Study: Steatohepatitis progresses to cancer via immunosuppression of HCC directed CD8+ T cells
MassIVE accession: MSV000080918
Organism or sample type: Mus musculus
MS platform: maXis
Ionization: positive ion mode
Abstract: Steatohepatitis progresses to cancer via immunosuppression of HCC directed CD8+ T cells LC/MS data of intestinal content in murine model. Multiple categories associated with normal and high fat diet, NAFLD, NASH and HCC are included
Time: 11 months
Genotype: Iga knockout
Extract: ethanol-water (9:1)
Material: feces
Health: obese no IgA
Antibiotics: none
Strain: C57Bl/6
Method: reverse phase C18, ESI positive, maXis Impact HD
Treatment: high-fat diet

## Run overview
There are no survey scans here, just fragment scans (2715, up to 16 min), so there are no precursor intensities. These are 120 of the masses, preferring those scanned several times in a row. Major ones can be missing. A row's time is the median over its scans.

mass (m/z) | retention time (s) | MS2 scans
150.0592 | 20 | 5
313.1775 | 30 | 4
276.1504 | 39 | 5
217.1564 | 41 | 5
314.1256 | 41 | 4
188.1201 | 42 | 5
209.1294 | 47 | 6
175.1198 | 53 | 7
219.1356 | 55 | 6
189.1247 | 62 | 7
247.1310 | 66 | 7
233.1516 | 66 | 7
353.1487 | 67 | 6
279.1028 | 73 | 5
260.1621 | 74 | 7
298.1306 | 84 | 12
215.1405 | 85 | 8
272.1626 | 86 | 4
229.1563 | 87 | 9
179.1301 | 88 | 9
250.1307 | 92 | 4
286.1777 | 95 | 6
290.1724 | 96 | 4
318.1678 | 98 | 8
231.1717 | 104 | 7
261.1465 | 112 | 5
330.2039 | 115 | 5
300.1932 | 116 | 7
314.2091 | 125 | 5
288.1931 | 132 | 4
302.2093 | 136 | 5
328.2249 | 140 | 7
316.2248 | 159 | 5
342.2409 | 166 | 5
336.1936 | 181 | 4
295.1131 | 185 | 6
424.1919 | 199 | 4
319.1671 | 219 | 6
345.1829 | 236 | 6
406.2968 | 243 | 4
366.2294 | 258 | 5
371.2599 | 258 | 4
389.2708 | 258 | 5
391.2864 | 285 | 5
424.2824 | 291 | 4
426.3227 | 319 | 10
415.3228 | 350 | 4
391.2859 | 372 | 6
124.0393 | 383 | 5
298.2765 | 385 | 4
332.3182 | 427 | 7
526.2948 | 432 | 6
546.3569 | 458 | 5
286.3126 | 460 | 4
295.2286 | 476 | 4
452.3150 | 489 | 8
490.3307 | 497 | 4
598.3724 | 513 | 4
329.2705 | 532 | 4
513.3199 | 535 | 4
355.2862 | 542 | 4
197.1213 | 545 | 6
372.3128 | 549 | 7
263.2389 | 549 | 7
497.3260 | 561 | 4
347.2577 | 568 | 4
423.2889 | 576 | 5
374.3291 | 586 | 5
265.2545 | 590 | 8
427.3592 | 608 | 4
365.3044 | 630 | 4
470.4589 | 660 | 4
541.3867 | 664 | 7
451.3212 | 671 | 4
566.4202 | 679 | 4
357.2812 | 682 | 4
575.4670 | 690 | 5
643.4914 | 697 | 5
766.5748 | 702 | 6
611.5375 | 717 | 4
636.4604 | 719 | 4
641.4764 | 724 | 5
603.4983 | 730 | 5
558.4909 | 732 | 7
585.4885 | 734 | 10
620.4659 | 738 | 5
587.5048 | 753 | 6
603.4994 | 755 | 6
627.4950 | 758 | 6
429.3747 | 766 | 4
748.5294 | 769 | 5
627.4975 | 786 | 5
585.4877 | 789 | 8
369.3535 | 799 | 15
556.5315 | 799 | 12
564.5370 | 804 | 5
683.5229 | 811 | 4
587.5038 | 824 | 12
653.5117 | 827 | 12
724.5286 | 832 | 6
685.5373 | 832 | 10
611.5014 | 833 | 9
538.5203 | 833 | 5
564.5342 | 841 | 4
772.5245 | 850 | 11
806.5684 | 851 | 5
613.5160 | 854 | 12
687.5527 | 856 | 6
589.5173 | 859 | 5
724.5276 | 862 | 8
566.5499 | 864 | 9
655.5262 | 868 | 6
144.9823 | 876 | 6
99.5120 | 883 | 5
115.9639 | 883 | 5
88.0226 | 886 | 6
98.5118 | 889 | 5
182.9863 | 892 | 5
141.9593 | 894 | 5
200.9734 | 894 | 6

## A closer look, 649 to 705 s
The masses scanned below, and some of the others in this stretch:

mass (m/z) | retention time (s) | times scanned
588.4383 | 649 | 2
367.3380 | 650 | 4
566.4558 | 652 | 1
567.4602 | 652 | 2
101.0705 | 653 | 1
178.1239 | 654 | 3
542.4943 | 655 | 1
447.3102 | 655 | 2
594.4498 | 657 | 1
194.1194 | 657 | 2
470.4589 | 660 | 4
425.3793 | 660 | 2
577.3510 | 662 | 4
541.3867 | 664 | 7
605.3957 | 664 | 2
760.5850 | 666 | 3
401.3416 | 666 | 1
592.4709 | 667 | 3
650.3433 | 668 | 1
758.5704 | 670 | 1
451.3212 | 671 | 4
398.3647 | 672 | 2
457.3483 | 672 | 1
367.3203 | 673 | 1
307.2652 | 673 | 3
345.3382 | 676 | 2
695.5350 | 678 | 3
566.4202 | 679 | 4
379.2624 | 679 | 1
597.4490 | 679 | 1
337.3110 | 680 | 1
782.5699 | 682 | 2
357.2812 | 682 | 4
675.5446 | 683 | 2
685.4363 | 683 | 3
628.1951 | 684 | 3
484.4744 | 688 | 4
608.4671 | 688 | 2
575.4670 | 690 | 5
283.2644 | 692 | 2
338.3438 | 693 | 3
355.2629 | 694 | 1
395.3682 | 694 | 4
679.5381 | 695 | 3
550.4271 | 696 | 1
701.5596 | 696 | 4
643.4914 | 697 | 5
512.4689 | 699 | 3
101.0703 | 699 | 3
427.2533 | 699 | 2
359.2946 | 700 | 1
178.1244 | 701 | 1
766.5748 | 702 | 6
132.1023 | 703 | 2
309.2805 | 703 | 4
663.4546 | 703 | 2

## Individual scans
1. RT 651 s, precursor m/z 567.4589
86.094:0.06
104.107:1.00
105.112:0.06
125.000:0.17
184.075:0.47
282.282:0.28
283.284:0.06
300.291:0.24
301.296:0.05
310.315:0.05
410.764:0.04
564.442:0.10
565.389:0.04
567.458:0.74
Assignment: Best ion formula, uncertain: C30H65NO6P+. What was isolated is the M+1 isotope of that ion. Confidence 0.53.

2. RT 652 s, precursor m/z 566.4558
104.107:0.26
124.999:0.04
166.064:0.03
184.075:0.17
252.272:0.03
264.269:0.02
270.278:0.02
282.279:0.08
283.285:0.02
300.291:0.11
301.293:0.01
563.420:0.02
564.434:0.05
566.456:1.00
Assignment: Probably PC O-22:0, C30H64NO6P, as [M+H]+. Confidence 0.76.
Annotated peaks: 566.456 precursor | 300.291 C18H38NO2+ | 282.279 C18H36NO+ | 270.278 C17H36NO+ | 264.269 C18H34N+ | 124.999 C2H6O4P+ | 104.107 C5H14NO+

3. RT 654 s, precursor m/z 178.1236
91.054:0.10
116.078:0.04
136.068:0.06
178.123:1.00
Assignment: Best ion formula, uncertain: C11H16NO+. Confidence 0.88. Likely class: Benzene and substituted derivatives.
Annotated peaks: 178.123 precursor | 91.054 C7H7+

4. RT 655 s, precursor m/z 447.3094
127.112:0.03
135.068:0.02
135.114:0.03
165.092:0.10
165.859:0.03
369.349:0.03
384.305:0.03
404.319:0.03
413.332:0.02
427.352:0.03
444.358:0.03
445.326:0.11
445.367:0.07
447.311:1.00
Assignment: No formula scored well. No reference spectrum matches.

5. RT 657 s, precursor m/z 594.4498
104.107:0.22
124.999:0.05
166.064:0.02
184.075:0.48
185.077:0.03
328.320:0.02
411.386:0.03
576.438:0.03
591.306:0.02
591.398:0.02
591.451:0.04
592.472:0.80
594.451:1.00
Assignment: Fragments are those of a lysophosphatidylcholine. Mass fits LPC 23:0, C31H64NO7P, as [M+H]+.
Annotated peaks: 594.451 precursor | 124.999 C2H6O4P+ | 104.107 C5H14NO+

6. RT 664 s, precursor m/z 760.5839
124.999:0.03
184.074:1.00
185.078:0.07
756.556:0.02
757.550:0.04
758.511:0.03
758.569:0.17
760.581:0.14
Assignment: PC 34:1, C42H82NO8P, [M+H]+; phosphatidylcholine by its class-specific fragments. Only the total of carbons and double bonds is known.

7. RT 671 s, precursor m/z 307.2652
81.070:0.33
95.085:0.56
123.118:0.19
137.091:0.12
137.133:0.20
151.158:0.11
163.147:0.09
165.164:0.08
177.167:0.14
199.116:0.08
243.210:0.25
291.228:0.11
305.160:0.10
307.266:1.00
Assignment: Ion formula C20H35O2+; adduct and structure open. Confidence 0.99.
Annotated peaks: 307.266 precursor | 243.210 C18H27+ | 165.164 C12H21+ | 163.147 C12H19+ | 137.133 C10H17+ | 123.118 C9H15+ | 95.085 C7H11+ | 81.070 C6H9+

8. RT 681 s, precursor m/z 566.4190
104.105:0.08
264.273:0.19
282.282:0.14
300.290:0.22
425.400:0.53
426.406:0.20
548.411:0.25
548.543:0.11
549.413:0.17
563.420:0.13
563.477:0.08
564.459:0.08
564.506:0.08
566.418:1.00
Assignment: Fragments are those of a lysophosphatidylethanolamine. Mass fits LPE 24:0, C29H60NO7P, as [M+H]+.
Annotated peaks: 566.418 precursor | 548.411 C29H59NO6P+ | 425.400 C27H53O3+ | 300.290 C18H38NO2+

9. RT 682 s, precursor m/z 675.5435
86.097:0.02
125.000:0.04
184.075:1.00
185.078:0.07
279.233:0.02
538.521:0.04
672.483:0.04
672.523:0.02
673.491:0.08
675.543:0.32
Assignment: sphingomyelin; SM 32:1;O2; C37H75N2O6P; [M+H]+.
Annotated peaks: 675.543 precursor | 538.521 C34H68NO3+

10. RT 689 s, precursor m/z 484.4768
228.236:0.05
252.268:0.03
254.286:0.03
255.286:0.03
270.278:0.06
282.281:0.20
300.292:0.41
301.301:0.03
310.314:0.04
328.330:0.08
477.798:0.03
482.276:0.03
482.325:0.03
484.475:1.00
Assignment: Best ion formula, uncertain: C30H62NO3+. This scan alone may not settle the call. Confidence 0.79.
Annotated peaks: 484.475 precursor | 300.292 C18H38NO2+ | 282.281 C18H36NO+ | 270.278 C17H36NO+ | 254.286 C17H36N+ | 252.268 C17H34N+

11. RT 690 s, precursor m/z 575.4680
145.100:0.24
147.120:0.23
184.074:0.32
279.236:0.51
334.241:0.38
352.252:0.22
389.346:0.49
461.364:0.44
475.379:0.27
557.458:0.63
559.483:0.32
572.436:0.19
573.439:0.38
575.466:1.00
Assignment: Losses from the precursor: H2O to 557.458. No formula scored well. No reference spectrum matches.

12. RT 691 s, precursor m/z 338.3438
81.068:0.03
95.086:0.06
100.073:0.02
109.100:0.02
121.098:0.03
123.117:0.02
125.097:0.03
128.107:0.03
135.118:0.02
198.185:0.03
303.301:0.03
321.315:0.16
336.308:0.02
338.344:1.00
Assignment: Probably FA 22:1 amide, C22H43NO, as [M+H]+. Confidence 0.74.
Annotated peaks: 338.344 precursor | 321.315 C22H41O+ | 198.185 C12H24NO+ | 135.118 C10H15+ | 128.107 C7H14NO+ | 125.097 C8H13O+ | 123.117 C9H15+ | 109.100 C8H13+ | 95.086 C7H11+

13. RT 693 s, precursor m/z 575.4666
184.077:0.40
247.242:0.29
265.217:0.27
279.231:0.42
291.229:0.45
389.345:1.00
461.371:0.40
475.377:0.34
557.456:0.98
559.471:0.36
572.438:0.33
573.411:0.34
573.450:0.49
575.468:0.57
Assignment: Best ion formula, uncertain: C36H63O5+. This scan alone may not settle the call.

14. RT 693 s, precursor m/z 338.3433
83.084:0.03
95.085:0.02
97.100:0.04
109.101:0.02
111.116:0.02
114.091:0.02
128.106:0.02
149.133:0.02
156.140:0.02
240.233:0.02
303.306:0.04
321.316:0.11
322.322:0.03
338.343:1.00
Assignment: FA 22:1 amide, C22H43NO, [M+H]+ (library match). Class: fatty acid amide.
Annotated peaks: 338.343 precursor | 321.316 C22H41O+ | 303.306 C22H39+ | 240.233 C15H30NO+ | 149.133 C11H17+ | 128.106 C7H14NO+ | 114.091 C6H12NO+ | 111.116 C8H15+ | 109.101 C8H13+ | 97.100 C7H13+ | 95.085 C7H11+

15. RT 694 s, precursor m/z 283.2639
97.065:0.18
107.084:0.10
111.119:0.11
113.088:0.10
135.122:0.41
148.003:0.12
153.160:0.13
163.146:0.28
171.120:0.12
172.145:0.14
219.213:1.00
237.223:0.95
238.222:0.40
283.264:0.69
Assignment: Best ion formula, uncertain: C18H35O2+. Possibly formed in the source. Confidence 0.80.
Annotated peaks: 283.264 precursor | 237.223 C16H29O+ | 219.213 C16H27+ | 97.065 C6H9O+

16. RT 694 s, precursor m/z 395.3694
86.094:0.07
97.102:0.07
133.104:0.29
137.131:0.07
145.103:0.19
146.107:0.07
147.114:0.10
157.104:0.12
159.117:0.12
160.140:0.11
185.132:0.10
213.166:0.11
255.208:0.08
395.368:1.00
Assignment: Best ion formula, uncertain: C29H47+. This scan alone may not settle the call.

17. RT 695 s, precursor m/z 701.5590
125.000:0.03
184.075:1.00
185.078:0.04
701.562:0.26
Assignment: sphingomyelin; SM 34:2;O2; C39H77N2O6P; [M+H]+.

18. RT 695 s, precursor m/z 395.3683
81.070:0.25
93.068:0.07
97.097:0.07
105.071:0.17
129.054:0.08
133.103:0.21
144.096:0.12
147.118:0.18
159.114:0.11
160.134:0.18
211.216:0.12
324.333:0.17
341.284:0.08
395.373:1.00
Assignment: No formula scored well. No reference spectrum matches.

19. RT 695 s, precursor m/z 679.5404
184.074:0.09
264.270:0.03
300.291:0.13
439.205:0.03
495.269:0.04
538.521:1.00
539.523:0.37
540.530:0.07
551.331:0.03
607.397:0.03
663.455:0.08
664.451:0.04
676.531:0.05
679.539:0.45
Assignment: Best ion formula, uncertain: C36H76N2O7P+. Confidence 0.90. Likely class: Organic phosphoric acids and derivatives.
Annotated peaks: 679.539 precursor | 538.521 C34H68NO3+ | 300.291 C18H38NO2+ | 184.074 C5H15NO4P+

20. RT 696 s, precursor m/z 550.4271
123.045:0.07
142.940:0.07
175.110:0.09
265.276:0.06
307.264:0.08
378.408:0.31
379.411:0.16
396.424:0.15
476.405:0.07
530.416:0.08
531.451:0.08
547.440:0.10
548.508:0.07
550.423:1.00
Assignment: Best ion formula, uncertain: C31H61KNO4+. Another ion of the same compound would help confirm this.

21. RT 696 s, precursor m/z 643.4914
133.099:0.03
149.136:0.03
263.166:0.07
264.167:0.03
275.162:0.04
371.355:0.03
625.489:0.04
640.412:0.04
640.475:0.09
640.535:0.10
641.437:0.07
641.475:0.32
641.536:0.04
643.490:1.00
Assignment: Best ion formula, uncertain: C38H68NaO6+. This scan alone may not settle the call.

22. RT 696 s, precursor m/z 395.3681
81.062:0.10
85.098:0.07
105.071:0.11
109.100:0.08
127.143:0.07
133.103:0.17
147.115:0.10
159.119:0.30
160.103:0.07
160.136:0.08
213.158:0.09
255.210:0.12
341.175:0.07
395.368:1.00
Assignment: Best ion formula, uncertain: C29H47+. This scan alone may not settle the call.

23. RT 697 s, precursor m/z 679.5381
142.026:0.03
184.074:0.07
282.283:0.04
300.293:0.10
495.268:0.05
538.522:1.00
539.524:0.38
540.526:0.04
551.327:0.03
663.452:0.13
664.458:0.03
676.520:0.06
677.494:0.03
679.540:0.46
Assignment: Best ion formula, uncertain: C36H76N2O7P+. Confidence 0.61.
Annotated peaks: 679.540 precursor | 538.522 C34H68NO3+

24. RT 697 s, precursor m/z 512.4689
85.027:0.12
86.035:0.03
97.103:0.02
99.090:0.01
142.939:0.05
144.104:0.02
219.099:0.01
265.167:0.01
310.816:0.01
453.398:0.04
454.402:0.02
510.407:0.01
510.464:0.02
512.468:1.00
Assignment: Best ion formula, uncertain: C31H62NO4+.

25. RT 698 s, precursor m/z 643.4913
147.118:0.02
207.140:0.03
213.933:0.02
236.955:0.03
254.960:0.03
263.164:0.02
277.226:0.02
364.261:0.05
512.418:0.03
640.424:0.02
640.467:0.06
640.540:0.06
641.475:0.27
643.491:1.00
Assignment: Best ion formula, uncertain: C38H68NaO6+. This scan alone may not settle the call.

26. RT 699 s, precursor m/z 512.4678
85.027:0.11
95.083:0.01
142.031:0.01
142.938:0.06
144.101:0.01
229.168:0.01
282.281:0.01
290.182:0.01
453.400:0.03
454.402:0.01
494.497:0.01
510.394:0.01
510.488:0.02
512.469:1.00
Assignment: acylcarnitine; CAR 24:0; C31H61NO4; [M+H]+.
Annotated peaks: 512.469 precursor | 282.281 C18H36NO+ | 144.101 C7H14NO2+ | 85.027 C4H5O2+

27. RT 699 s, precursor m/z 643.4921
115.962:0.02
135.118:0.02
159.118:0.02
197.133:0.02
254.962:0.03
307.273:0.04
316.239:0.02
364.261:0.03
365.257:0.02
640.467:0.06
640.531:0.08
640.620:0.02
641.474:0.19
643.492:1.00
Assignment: Best ion formula, uncertain: C38H68NaO6+. This scan alone may not settle the call.

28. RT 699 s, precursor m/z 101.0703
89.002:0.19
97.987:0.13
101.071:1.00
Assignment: Best ion formula, uncertain: C4H9N2O+. This scan alone may not settle the call.

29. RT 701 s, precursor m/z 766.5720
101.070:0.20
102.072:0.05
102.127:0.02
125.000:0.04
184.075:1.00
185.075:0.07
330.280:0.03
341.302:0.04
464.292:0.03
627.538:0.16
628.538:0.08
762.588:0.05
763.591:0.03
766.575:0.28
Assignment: Low-mass fragments fit 101.070 C4H9N2O+. No formula scored well. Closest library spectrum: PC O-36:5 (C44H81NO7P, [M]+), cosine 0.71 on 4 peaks; too weak to name it.

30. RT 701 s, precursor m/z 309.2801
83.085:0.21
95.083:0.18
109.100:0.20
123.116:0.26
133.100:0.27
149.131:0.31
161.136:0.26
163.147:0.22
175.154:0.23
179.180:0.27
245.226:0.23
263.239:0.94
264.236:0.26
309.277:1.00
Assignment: Probably FA 18:2 ethyl ester, C20H36O2, as [M+H]+. Confidence 0.74.
Annotated peaks: 309.277 precursor | 263.239 C18H31O+ | 245.226 C18H29+ | 179.180 C13H23+ | 163.147 C12H19+ | 149.131 C11H17+ | 133.100 C10H13+ | 123.116 C9H15+ | 109.100 C8H13+ | 83.085 C6H11+

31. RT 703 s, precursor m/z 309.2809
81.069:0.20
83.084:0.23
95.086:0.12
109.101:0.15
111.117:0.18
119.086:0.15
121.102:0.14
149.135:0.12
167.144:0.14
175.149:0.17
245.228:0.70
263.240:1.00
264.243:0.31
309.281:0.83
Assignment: Ion C20H37O2+, likely [M+H]+ of C20H36O2; structure open. Confidence 0.84. Likely class: Fatty Acyls.
Annotated peaks: 309.281 precursor | 263.240 C18H31O+ | 245.228 C18H29+ | 167.144 C11H19O+ | 121.102 C9H13+ | 119.086 C9H11+ | 111.117 C8H15+ | 109.101 C8H13+ | 95.086 C7H11+ | 83.084 C6H11+ | 81.069 C6H9+

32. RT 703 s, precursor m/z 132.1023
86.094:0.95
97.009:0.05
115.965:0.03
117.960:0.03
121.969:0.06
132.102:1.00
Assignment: Best ion formula, uncertain: C6H14NO2+. This scan alone may not settle the call.

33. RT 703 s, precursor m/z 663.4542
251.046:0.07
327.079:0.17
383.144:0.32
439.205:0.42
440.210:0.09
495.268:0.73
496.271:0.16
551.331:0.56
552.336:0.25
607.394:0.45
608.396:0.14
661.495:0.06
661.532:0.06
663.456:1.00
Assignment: Putatively Tris(2,4-di-tert-butylphenyl)phosphate (C42H63O4P, [M+H]+): CC(C)(C)c1ccc(OP(=O)(Oc2ccc(C(C)(C)C)cc2C(C)(C)C)Oc2ccc(C(C)(C)C)cc2C(C)(C)C)c(C(C)(C)C)c1. Compound class: Organic phosphoric acids and derivatives.
Annotated peaks: 663.456 precursor | 607.394 C38H56O4P+ | 551.331 C34H48O4P+ | 495.268 C30H40O4P+ | 439.205 C26H32O4P+ | 383.144 C22H24O4P+

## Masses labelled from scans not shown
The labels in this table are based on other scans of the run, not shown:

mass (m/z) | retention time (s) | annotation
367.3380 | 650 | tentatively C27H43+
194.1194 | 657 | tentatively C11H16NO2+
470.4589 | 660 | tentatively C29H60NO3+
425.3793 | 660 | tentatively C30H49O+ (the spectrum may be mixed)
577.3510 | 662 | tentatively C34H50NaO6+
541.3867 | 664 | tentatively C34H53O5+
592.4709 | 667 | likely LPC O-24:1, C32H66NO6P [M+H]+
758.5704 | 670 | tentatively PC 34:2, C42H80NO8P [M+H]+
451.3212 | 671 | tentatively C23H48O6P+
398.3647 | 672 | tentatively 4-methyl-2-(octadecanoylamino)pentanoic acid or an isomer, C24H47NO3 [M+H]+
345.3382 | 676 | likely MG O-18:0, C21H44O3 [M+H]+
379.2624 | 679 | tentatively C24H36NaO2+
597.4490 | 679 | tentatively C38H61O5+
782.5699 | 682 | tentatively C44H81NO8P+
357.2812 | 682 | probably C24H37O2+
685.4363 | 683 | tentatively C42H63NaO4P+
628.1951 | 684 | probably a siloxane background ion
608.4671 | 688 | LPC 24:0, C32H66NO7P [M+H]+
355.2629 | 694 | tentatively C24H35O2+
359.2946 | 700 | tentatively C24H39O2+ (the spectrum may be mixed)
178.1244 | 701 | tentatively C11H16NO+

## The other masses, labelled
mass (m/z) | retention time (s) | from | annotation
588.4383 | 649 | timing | probably [M+Na]+ of the molecule that gives 566.4558 (likely PC O-22:0)
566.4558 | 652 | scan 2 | likely PC O-22:0, C30H64NO6P [M+H]+
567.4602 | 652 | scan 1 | perhaps an isotope peak of C30H65NO6P+
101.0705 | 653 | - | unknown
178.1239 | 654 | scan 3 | tentatively C11H16NO+
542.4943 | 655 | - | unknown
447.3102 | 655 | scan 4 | unknown
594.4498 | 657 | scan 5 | LPC 23:0, C31H64NO7P [M+H]+
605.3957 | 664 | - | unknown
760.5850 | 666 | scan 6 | PC 34:1, C42H82NO8P [M+H]+
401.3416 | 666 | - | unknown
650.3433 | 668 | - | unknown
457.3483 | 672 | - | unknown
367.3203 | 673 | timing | probably [M+Na]+ of the molecule that gives 345.3382 (likely MG O-18:0)
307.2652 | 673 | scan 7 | C20H35O2+
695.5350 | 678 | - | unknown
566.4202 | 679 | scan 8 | LPE 24:0, C29H60NO7P [M+H]+
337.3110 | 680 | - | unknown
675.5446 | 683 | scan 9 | SM 32:1;O2, C37H75N2O6P [M+H]+
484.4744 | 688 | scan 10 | tentatively C30H62NO3+
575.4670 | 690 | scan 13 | tentatively C36H63O5+
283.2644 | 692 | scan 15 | tentatively C18H35O2+
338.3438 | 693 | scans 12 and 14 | likely FA 22:1 amide, C22H43NO [M+H]+, usually a lab contaminant
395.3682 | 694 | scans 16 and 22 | tentatively C29H47+
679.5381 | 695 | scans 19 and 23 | tentatively C36H76N2O7P+
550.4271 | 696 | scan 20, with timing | probably [M+K]+ of the molecule that gives 512.4689 (CAR 24:0)
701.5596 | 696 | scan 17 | SM 34:2;O2, C39H77N2O6P [M+H]+
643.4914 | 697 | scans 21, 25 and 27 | tentatively C38H68NaO6+
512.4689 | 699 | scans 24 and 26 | CAR 24:0, C31H61NO4 [M+H]+
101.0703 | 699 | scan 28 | tentatively C4H9N2O+
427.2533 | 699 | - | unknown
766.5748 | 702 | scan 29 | unknown
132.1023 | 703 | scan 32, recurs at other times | tentatively C6H14NO2+ (perhaps background, or a peak's tail)
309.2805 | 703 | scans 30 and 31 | likely FA 18:2 ethyl ester, C20H36O2 [M+H]+
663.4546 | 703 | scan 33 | putatively Tris(2,4-di-tert-butylphenyl)phosphate, C42H63O4P [M+H]+, usually a lab contaminant

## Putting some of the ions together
- At 652 s, 2 masses probably come from one molecule, likely PC O-22:0 (C30H64NO6P): 566.4558 [M+H]+ and 588.4383 [M+Na]+.
- At 676 s, 2 masses probably come from one molecule, likely MG O-18:0 (C21H44O3): 345.3382 [M+H]+ and 367.3203 [M+Na]+.
- At 699 s, 2 masses probably come from one molecule, CAR 24:0 (C31H61NO4): 512.4689 [M+H]+ and 550.4271 [M+K]+.